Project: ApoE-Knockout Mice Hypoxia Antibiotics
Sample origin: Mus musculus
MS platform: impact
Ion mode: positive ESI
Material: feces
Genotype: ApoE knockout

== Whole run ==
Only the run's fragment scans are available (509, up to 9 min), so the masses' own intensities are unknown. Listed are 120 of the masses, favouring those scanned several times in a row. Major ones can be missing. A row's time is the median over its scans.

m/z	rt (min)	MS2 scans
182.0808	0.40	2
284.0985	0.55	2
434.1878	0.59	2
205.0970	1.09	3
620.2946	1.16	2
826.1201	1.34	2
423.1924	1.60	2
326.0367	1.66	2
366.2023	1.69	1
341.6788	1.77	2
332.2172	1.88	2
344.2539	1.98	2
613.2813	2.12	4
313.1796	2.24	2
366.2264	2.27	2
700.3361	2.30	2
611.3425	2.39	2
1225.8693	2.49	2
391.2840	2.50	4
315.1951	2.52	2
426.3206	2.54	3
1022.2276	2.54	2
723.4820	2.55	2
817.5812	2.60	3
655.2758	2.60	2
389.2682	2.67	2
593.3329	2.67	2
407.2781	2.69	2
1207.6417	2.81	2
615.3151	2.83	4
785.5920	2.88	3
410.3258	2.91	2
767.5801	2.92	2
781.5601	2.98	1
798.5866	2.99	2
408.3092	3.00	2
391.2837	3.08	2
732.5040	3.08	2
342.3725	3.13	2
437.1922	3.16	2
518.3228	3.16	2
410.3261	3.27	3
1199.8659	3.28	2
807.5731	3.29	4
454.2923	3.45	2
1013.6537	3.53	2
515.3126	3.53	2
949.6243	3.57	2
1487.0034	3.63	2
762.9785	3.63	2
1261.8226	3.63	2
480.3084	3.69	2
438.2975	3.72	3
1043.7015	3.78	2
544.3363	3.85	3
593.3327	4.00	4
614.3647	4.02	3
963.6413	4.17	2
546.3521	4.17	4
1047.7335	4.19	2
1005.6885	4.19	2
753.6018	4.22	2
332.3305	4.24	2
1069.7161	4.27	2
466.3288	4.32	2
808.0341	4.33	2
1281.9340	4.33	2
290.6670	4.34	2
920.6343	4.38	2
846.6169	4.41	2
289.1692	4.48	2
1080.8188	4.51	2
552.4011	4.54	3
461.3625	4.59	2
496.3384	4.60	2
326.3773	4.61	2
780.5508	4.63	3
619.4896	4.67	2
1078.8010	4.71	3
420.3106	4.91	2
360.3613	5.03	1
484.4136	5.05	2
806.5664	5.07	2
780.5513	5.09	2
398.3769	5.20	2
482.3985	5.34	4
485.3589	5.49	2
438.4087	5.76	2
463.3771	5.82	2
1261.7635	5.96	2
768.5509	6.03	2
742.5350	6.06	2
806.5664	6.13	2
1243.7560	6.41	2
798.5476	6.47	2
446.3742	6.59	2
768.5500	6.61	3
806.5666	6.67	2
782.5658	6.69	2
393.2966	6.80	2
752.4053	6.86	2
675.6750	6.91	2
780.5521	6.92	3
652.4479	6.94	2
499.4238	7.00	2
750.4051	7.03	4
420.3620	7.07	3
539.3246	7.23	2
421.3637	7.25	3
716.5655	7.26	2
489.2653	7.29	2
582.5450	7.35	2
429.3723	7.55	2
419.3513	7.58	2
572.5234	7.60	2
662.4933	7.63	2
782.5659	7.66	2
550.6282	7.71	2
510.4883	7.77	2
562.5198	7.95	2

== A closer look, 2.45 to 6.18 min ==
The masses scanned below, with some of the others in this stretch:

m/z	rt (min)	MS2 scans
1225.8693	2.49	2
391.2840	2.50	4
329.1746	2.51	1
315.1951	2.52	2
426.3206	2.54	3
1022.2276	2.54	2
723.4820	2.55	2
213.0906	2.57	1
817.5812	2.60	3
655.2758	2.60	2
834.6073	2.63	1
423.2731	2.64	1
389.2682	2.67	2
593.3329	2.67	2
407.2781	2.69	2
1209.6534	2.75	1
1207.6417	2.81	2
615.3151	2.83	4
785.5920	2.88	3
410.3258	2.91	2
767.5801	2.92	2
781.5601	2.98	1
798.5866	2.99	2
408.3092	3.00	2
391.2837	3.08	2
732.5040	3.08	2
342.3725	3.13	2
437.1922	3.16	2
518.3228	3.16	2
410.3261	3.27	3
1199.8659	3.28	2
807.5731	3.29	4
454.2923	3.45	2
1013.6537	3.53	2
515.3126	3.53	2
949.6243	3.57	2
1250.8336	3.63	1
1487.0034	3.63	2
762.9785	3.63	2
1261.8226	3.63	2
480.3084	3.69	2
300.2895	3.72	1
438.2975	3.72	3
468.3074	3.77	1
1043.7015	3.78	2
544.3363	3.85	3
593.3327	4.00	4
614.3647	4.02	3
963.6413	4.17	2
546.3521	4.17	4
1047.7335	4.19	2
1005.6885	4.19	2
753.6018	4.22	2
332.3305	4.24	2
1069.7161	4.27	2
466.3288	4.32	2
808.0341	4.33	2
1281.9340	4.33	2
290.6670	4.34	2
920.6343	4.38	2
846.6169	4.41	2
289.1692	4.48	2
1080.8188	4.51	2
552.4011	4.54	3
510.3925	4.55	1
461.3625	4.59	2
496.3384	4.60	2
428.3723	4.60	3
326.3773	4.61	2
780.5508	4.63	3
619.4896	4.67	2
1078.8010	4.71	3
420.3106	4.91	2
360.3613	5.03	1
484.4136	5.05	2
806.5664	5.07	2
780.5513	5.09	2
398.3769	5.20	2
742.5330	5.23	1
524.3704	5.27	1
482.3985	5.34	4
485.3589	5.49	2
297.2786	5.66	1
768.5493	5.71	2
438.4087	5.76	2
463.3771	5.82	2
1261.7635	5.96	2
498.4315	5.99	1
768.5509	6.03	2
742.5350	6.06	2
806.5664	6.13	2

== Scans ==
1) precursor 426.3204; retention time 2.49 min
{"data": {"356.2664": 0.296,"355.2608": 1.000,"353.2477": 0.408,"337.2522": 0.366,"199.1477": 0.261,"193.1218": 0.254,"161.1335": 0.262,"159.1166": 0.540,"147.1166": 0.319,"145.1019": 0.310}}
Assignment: Tentatively Muricholic acid, CC(CCC(=O)O)C1CCC2C3C(O)C(O)C4CC(O)CCC4(C)C3CCC12C (C24H40O5, [M+NH4]+). (p = 0.68).
Annotated peaks: 147.1166 = C11H15+; 159.1166 = C12H15+; 193.1218 = C12H17O2+; 199.1477 = C15H19+; 337.2522 = C24H33O+; 355.2608 = C24H35O2+
Structure candidates for C24H40O5 [M+NH4]+, most likely first: 0.68 Muricholic acid, CC(CCC(=O)O)C1CCC2C3C(O)C(O)C4CC(O)CCC4(C)C3CCC12C; 0.05 CC(CCC(=O)O)C1CCC2C3C(O)CC4CC(O)CCC4(C)C3C(O)CC12C; 0.27 something else

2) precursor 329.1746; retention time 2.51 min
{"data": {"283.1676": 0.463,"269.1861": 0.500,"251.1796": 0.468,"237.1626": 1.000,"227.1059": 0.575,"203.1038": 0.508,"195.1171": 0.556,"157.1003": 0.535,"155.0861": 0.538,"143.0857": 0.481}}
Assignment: The ion is C20H25O4+.

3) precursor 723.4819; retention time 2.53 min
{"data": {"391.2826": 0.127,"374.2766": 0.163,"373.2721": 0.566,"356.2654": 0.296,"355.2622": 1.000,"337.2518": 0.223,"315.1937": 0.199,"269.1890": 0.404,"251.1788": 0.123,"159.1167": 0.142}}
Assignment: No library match. No formula scored well. Small ions: 159.1167 C12H15+.

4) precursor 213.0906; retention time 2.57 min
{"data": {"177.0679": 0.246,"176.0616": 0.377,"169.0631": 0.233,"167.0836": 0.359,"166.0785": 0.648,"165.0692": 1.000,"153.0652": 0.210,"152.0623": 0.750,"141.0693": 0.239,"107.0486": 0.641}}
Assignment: Best ion formula, uncertain: C14H13O2+. The call may need more than this one scan. (p = 0.72).
Annotated peaks: 107.0486 = C7H7O+; 141.0693 = C11H9+ (C3H4O2 lost); 152.0623 = C12H8+•; 165.0692 = C13H9+ (CH4O2 lost); 169.0631 = C12H9O+ (C2H4O lost); 176.0616 = C14H8+•

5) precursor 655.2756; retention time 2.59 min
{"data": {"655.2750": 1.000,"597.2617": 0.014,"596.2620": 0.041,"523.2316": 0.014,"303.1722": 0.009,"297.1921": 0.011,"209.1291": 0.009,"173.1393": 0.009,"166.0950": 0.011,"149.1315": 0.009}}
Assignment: Best ion formula, uncertain: C36H39N4O8+. A better scan would help confirm this.

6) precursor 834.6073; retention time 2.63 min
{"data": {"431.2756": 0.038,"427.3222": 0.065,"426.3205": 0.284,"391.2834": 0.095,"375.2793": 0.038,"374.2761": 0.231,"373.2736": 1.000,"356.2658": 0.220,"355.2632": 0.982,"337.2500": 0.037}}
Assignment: The ion is C48H84NO10+.

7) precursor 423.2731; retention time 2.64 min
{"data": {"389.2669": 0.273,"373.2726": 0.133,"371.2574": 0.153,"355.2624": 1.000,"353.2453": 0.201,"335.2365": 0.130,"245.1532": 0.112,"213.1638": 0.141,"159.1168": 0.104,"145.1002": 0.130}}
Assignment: The ion is C24H39O6+.

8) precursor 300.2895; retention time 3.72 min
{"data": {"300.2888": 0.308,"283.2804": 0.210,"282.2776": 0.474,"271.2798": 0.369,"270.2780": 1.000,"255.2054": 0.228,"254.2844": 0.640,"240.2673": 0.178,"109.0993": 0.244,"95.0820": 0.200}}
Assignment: The ion is C18H38NO2+.

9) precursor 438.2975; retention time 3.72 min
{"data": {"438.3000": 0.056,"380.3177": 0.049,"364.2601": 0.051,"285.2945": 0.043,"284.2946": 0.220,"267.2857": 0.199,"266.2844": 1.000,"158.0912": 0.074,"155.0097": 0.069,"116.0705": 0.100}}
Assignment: The ion is C21H45NO6P+. A better scan would help confirm this.

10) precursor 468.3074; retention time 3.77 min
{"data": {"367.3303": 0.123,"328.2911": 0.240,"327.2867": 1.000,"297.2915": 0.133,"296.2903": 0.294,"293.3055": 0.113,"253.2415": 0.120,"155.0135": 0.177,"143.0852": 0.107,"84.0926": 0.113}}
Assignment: The ion is C22H47NO7P+. (p = 0.95).
Annotated peaks: 143.0852 = C11H11+; 327.2867 = C20H39O3+

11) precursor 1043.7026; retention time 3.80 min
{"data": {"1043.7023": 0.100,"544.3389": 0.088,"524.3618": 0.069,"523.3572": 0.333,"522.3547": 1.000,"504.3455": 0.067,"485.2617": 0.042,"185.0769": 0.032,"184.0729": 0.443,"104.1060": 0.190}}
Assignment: The ion is C52H105N2O14P2+. Much of the strong signal is not assigned to this ion.

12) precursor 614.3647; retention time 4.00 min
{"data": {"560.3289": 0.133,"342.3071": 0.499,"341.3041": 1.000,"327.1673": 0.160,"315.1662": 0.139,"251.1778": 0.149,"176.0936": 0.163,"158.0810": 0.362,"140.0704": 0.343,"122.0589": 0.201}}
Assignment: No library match. No formula scored well. Small ions: 158.0810 C7H12NO3+, 140.0704 C7H10NO2+.

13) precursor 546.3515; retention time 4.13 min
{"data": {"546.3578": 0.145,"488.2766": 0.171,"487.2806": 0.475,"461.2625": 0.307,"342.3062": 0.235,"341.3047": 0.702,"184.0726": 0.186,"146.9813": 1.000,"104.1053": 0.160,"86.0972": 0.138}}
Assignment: Likely the lipid LPC 18:0 (C26H54NO7P, [M+Na]+). (p = 0.74).
Annotated peaks: 146.9813 = C2H5NaO4P+; 341.3047 = C21H41O3+; 461.2625 = C21H43NaO7P+ (C5H11N lost)

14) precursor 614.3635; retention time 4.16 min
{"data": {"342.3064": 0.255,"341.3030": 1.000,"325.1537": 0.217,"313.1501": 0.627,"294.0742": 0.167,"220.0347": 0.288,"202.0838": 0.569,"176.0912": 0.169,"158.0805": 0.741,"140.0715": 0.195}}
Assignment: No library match. No formula scored well. Small ions: 158.0805 C7H12NO3+.

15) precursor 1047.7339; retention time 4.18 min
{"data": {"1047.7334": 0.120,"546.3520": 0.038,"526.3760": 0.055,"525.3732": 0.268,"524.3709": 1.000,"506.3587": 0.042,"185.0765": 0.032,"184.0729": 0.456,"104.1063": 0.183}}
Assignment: Appears at about the same time as scan 13, and together they fit one molecule, C26H54NO7P, as [M+Na]+ there and [2M+H]+ here. So this ion is probably C52H109N2O14P2+.

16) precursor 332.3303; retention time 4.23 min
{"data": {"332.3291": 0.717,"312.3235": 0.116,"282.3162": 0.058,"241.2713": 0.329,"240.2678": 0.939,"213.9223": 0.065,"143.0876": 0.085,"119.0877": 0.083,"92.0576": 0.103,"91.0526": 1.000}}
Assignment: The ion is C23H42N+. A better scan would help confirm this.

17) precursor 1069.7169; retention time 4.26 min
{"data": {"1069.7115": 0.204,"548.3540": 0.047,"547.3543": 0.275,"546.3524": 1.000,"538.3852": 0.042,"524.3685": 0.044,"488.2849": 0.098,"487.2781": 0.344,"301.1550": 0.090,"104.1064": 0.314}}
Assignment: The ion is C52H108N2NaO14P2+. Much of the strong signal is not assigned to this ion.

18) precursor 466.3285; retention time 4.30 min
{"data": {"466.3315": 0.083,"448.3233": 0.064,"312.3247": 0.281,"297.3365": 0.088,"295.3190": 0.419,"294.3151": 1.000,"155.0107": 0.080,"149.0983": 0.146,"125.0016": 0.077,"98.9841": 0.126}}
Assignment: Likely the lipid LPE O-18:1 (C23H48NO6P, [M+H]+). A better scan would help confirm this. (p = 0.71).
Annotated peaks: 98.9841 = H4O4P+; 155.0107 = C3H8O5P+; 294.3151 = C20H40N+; 312.3247 = C20H42NO+; 466.3315 = precursor

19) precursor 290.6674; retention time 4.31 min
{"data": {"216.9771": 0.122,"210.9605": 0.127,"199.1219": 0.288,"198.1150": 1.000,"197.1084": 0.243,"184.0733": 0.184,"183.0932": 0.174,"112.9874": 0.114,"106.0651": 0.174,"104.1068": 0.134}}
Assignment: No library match. No formula scored well.

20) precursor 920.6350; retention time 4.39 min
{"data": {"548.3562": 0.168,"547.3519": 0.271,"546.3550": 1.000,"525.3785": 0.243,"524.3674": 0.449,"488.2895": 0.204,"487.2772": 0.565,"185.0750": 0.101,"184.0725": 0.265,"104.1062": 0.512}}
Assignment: Best ion formula, uncertain: C52H91NO10P+. (p = 0.76).
Annotated peaks: 104.1062 = C5H14NO+; 184.0725 = C5H15NO4P+; 488.2895 = C28H43NO4P+; 524.3674 = C26H55NO7P+; 546.3550 = C28H53NO7P+; 547.3519 = C32H52O5P+; 548.3562 = C31H50NO7+

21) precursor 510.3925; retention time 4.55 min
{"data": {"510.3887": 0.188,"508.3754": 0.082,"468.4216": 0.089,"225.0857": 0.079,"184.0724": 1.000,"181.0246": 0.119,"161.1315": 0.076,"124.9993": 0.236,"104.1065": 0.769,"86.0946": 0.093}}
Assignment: The ion is C26H57NO6P+. (p = 0.95). Likely class: Glycerophospholipids.
Annotated peaks: 104.1065 = C5H14NO+; 124.9993 = C2H6O4P+; 161.1315 = C12H17+; 181.0246 = C5H10O5P+; 184.0724 = C5H15NO4P+; 510.3887 = precursor

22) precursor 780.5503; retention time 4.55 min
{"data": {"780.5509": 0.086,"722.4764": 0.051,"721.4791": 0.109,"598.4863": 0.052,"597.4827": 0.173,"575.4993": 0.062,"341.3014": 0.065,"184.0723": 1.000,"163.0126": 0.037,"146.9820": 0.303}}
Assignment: Best ion formula, uncertain: C42H80NNaO8P+. (p = 0.62).
Annotated peaks: 146.9820 = C2H5NaO4P+; 780.5509 = precursor

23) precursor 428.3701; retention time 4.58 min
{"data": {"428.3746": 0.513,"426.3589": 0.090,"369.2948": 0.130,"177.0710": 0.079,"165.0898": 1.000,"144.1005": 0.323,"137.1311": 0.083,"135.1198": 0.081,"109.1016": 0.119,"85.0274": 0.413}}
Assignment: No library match. No formula scored well. Mass differences fit C3H9N to 369.2948. Small ions: 85.0274 C4H5O2+.

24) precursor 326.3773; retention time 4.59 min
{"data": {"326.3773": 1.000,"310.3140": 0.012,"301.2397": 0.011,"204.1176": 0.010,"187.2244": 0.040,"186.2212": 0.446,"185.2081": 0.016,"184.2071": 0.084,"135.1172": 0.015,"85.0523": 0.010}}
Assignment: [M]+ of C22H48N; a weak lead is Didecyl-dimethylammonium, CCCCCCCCCC[N+](C)(C)CCCCCCCCCC or something close to it. (p = 0.58).
Annotated peaks: 186.2212 = C12H28N+; 326.3773 = precursor

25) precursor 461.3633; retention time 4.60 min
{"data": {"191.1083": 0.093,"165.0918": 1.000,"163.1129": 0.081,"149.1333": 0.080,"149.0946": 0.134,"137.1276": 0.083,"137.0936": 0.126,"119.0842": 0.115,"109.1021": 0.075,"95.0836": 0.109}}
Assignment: Best ion formula, uncertain: C29H49O4+. A better scan would help confirm this.

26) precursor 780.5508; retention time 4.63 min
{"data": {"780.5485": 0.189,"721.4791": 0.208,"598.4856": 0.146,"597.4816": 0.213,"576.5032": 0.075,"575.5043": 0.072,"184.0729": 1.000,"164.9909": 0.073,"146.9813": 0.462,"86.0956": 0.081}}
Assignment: Best ion formula, uncertain: C42H80NNaO8P+. (p = 0.62).
Annotated peaks: 86.0956 = C5H12N+; 146.9813 = C2H5NaO4P+; 164.9909 = C2H7NaO5P+; 780.5485 = precursor

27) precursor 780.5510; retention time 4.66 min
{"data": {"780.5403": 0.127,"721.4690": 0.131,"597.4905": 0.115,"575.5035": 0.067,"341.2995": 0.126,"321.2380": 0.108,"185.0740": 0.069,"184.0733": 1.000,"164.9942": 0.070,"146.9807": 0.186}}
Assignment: Likely formula C44H78NO8P ([M+H]+, ion C44H79NO8P+). (p = 0.98).
Annotated peaks: 164.9942 = C4H6O5P+; 184.0733 = C5H15NO4P+

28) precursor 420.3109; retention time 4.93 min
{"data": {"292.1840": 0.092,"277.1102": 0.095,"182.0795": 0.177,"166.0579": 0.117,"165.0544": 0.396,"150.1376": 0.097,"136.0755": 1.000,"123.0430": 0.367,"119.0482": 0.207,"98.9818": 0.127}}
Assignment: [M+H]+ of C25H41NO4; probably Tyr-C16:0, CCCCCCCCCCCCCCCC(=O)NC(Cc1ccc(O)cc1)C(=O)O or a near isomer. (p = 0.74). Likely class: Carboxylic acids and derivatives.
Annotated peaks: 119.0482 = C8H7O+; 123.0430 = C7H7O2+; 136.0755 = C8H10NO+; 165.0544 = C9H9O3+; 182.0795 = C9H12NO3+
Structure candidates for C25H41NO4 [M+H]+, most likely first: 0.31 Tyr-C16:0, CCCCCCCCCCCCCCCC(=O)NC(Cc1ccc(O)cc1)C(=O)O; 0.69 something else

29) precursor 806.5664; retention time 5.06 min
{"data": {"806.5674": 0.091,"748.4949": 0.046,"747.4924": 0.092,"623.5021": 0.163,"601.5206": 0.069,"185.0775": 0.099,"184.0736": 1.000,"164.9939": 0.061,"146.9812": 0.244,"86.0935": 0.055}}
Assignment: The ion is C46H81NO8P+.

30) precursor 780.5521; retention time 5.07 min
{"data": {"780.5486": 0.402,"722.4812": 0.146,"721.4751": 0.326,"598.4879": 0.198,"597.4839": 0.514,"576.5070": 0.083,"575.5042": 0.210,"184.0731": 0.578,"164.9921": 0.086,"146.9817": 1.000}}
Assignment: A weak lead: PC 34:2, C42H80NO8P, [M+Na]+. (p = 0.60).
Annotated peaks: 146.9817 = C2H5NaO4P+; 164.9921 = C2H7NaO5P+; 575.5042 = C40H65NO+•; 721.4751 = C39H71NaO8P+ (C3H9N lost); 780.5486 = precursor

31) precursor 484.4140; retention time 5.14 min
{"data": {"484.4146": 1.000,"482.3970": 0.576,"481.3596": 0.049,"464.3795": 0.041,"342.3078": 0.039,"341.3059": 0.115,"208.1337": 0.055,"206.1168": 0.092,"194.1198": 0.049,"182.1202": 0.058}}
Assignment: Best ion formula, uncertain: C32H54NO2+.

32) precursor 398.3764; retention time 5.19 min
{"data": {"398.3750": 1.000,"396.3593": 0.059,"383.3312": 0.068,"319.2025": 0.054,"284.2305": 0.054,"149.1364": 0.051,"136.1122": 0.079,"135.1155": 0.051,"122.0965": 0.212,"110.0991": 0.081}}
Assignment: Best ion formula, uncertain: C28H48N+. A better scan would help confirm this.

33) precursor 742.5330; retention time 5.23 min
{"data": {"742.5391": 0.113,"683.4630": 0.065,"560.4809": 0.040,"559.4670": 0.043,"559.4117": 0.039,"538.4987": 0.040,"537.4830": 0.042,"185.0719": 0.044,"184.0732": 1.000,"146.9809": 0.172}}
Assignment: Best ion formula, uncertain: C39H78NNaO8P+. A better scan would help confirm this. (p = 0.74).
Annotated peaks: 146.9809 = C2H5NaO4P+; 537.4830 = C32H66NaO4+; 559.4670 = C34H64NaO4+; 742.5391 = precursor

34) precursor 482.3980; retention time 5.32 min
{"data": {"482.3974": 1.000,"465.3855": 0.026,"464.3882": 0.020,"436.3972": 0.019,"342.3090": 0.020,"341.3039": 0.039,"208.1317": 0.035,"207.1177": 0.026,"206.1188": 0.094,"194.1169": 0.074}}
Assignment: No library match. No formula scored well.

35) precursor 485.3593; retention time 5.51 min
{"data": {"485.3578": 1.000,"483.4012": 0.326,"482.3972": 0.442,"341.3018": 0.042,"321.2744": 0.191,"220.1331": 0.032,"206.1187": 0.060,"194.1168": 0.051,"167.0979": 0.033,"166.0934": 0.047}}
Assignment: Best ion formula, uncertain: C29H50NaO4+. Another ion of the same compound would help confirm this.

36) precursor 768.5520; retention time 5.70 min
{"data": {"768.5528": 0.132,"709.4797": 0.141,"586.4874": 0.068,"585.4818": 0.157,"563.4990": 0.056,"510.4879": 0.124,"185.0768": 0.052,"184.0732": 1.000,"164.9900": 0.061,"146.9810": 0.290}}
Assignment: Best ion formula, uncertain: C43H79NO8P+.
Annotated peaks: 184.0732 = C5H15NO4P+; 510.4879 = C32H64NO3+; 563.4990 = C36H67O4+; 709.4797 = C40H70O8P+ (C3H9N lost); 768.5528 = precursor

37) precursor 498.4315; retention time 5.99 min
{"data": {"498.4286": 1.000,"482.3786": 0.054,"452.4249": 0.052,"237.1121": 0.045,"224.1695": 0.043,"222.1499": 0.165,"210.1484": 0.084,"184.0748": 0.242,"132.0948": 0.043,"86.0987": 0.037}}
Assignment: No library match. No formula scored well. Mass differences fit CH2O2 to 452.4249.

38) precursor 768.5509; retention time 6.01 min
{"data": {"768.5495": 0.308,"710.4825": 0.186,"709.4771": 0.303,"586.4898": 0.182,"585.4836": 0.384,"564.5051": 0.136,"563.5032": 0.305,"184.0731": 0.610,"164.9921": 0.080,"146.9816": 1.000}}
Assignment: Best ion formula, uncertain: C43H79NO8P+. (p = 0.52).
Annotated peaks: 184.0731 = C5H15NO4P+; 585.4836 = C38H65O4+; 709.4771 = C40H70O8P+ (C3H9N lost); 710.4825 = C40H71O8P+•; 768.5495 = precursor

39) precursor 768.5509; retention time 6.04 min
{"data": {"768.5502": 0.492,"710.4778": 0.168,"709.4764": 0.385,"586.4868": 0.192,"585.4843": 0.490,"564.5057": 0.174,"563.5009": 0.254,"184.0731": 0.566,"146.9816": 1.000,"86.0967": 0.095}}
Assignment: Best ion formula, uncertain: C43H79NO8P+. (p = 0.52).
Annotated peaks: 86.0967 = C5H12N+; 184.0731 = C5H15NO4P+; 563.5009 = C36H67O4+; 585.4843 = C38H65O4+; 709.4764 = C40H70O8P+ (C3H9N lost); 768.5502 = precursor

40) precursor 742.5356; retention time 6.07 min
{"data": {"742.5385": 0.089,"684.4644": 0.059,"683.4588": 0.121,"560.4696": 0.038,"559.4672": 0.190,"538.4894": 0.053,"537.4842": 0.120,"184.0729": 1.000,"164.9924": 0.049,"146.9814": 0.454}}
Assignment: Best ion formula, uncertain: C39H78NNaO8P+. (p = 0.82). Likely class: Glycerophospholipids.
Annotated peaks: 146.9814 = C2H5NaO4P+; 164.9924 = C2H7NaO5P+; 559.4672 = C34H64NaO4+; 683.4588 = C36H69NaO8P+ (C3H9N lost); 742.5385 = precursor

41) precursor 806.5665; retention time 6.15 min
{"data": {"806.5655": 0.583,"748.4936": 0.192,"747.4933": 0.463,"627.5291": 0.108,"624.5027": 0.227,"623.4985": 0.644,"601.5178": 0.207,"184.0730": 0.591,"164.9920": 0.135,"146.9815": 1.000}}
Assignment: The ion is C46H81NO8P+. (p = 0.95). Likely class: Glycerophospholipids.
Annotated peaks: 184.0730 = C5H15NO4P+; 601.5178 = C39H69O4+; 747.4933 = C43H72O8P+ (C3H9N lost); 806.5655 = precursor

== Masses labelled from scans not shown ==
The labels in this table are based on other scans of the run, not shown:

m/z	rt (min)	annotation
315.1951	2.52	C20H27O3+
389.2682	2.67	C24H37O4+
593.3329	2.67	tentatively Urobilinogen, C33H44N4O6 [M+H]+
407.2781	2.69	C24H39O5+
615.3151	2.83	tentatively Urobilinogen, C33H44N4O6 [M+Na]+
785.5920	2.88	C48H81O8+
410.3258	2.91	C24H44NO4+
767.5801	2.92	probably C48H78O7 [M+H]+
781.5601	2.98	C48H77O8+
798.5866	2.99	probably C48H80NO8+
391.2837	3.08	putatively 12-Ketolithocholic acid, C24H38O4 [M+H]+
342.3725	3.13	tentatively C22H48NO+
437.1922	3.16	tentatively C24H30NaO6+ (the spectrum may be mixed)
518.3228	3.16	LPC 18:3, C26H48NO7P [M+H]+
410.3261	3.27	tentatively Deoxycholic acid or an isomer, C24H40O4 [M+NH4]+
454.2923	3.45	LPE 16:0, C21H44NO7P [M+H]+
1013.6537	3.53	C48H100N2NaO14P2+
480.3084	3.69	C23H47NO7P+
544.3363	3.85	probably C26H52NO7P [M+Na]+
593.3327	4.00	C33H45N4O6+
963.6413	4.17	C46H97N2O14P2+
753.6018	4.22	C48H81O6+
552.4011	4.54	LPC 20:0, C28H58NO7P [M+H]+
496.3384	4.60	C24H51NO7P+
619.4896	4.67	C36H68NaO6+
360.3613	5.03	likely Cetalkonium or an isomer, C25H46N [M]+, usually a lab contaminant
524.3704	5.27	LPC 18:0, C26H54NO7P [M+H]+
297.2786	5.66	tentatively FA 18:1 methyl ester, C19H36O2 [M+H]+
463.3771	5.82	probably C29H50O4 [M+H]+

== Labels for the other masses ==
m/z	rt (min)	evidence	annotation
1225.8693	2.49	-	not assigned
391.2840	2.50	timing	probably [M+H-H2O]+ of the molecule that gives 426.3206 (tentatively Muricholic acid)
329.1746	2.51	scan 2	probably C20H25O4+
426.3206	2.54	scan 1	tentatively Muricholic acid, C24H40O5 [M+NH4]+
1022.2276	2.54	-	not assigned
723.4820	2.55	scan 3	not assigned
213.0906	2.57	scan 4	tentatively C14H13O2+
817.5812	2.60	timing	probably [2M+H]+ of the molecule that gives 426.3206 (tentatively Muricholic acid)
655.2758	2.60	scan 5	tentatively C36H39N4O8+
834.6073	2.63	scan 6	probably C48H84NO10+
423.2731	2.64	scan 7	probably C24H39O6+
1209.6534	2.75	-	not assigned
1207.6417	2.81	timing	probably [2M+Na]+ of the molecule that gives 615.3151 (tentatively Urobilinogen)
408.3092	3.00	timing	probably [M+NH4]+ of the molecule that gives 391.2837 (putatively 12-Ketolithocholic acid)
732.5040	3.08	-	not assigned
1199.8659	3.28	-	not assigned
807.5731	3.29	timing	probably [2M+Na]+ of the molecule that gives 410.3261 (tentatively Deoxycholic acid or an isomer)
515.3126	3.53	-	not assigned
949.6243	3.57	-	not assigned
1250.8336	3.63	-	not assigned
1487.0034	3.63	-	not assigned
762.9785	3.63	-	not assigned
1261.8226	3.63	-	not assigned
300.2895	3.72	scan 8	probably C18H38NO2+
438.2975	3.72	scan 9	probably C21H45NO6P+
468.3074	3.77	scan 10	C22H47NO7P+
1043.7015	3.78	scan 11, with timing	probably [2M+H]+ of the molecule that gives 544.3363 (C26H52NO7P)
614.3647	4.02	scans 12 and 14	not assigned
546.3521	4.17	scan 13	likely LPC 18:0, C26H54NO7P [M+Na]+
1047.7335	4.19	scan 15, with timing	probably [2M+H]+ of the molecule that gives 546.3521 (likely LPC 18:0)
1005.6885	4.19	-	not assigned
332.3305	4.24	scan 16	probably C23H42N+
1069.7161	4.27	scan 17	probably C52H108N2NaO14P2+ (the spectrum may be mixed)
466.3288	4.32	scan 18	likely LPE O-18:1, C23H48NO6P [M+H]+
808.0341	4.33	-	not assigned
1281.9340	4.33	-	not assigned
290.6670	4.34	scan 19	not assigned
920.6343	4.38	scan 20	tentatively C52H91NO10P+
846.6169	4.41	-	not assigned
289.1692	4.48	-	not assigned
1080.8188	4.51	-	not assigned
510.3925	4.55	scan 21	C26H57NO6P+
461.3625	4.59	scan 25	tentatively C29H49O4+
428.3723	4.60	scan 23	not assigned
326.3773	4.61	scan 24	tentatively Didecyl-dimethylammonium or an isomer, C22H48N [M]+, usually a lab contaminant
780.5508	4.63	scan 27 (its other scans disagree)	probably C44H78NO8P [M+H]+
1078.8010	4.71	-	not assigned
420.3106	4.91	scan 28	likely Tyr-C16:0 or an isomer, C25H41NO4 [M+H]+
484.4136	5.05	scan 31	tentatively C32H54NO2+
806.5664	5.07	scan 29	probably C46H81NO8P+
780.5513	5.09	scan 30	tentatively PC 34:2, C42H80NO8P [M+Na]+
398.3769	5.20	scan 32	tentatively C28H48N+
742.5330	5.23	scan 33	tentatively C39H78NNaO8P+
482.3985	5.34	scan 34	not assigned
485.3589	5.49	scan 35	tentatively C29H50NaO4+
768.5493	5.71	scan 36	tentatively C43H79NO8P+
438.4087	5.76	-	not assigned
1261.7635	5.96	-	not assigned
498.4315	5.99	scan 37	not assigned
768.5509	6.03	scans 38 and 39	tentatively C43H79NO8P+
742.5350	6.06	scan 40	tentatively C39H78NNaO8P+
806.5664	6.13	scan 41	C46H81NO8P+

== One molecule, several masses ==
- At 2.54 min, 3 masses probably come from one molecule, tentatively Muricholic acid (C24H40O5): 426.3206 [M+NH4]+, 391.2840 [M+H-H2O]+ and 817.5812 [2M+H]+.
- At 2.83 min, 2 masses probably come from one molecule, tentatively Urobilinogen (C33H44N4O6): 615.3151 [M+Na]+ and 1207.6417 [2M+Na]+.
- At 3.08 min, 2 masses probably come from one molecule, putatively 12-Ketolithocholic acid (C24H38O4): 391.2837 [M+H]+ and 408.3092 [M+NH4]+.
- At 3.27 min, 2 masses probably come from one molecule, tentatively Deoxycholic acid or an isomer (C24H40O4): 410.3261 [M+NH4]+ and 807.5731 [2M+Na]+.
- At 3.85 min, 2 masses probably come from one molecule, C26H52NO7P: 544.3363 [M+Na]+ and 1043.7015 [2M+H]+.
- At 4.17 min, 2 masses probably come from one molecule, likely LPC 18:0 (C26H54NO7P): 546.3521 [M+Na]+ and 1047.7335 [2M+H]+.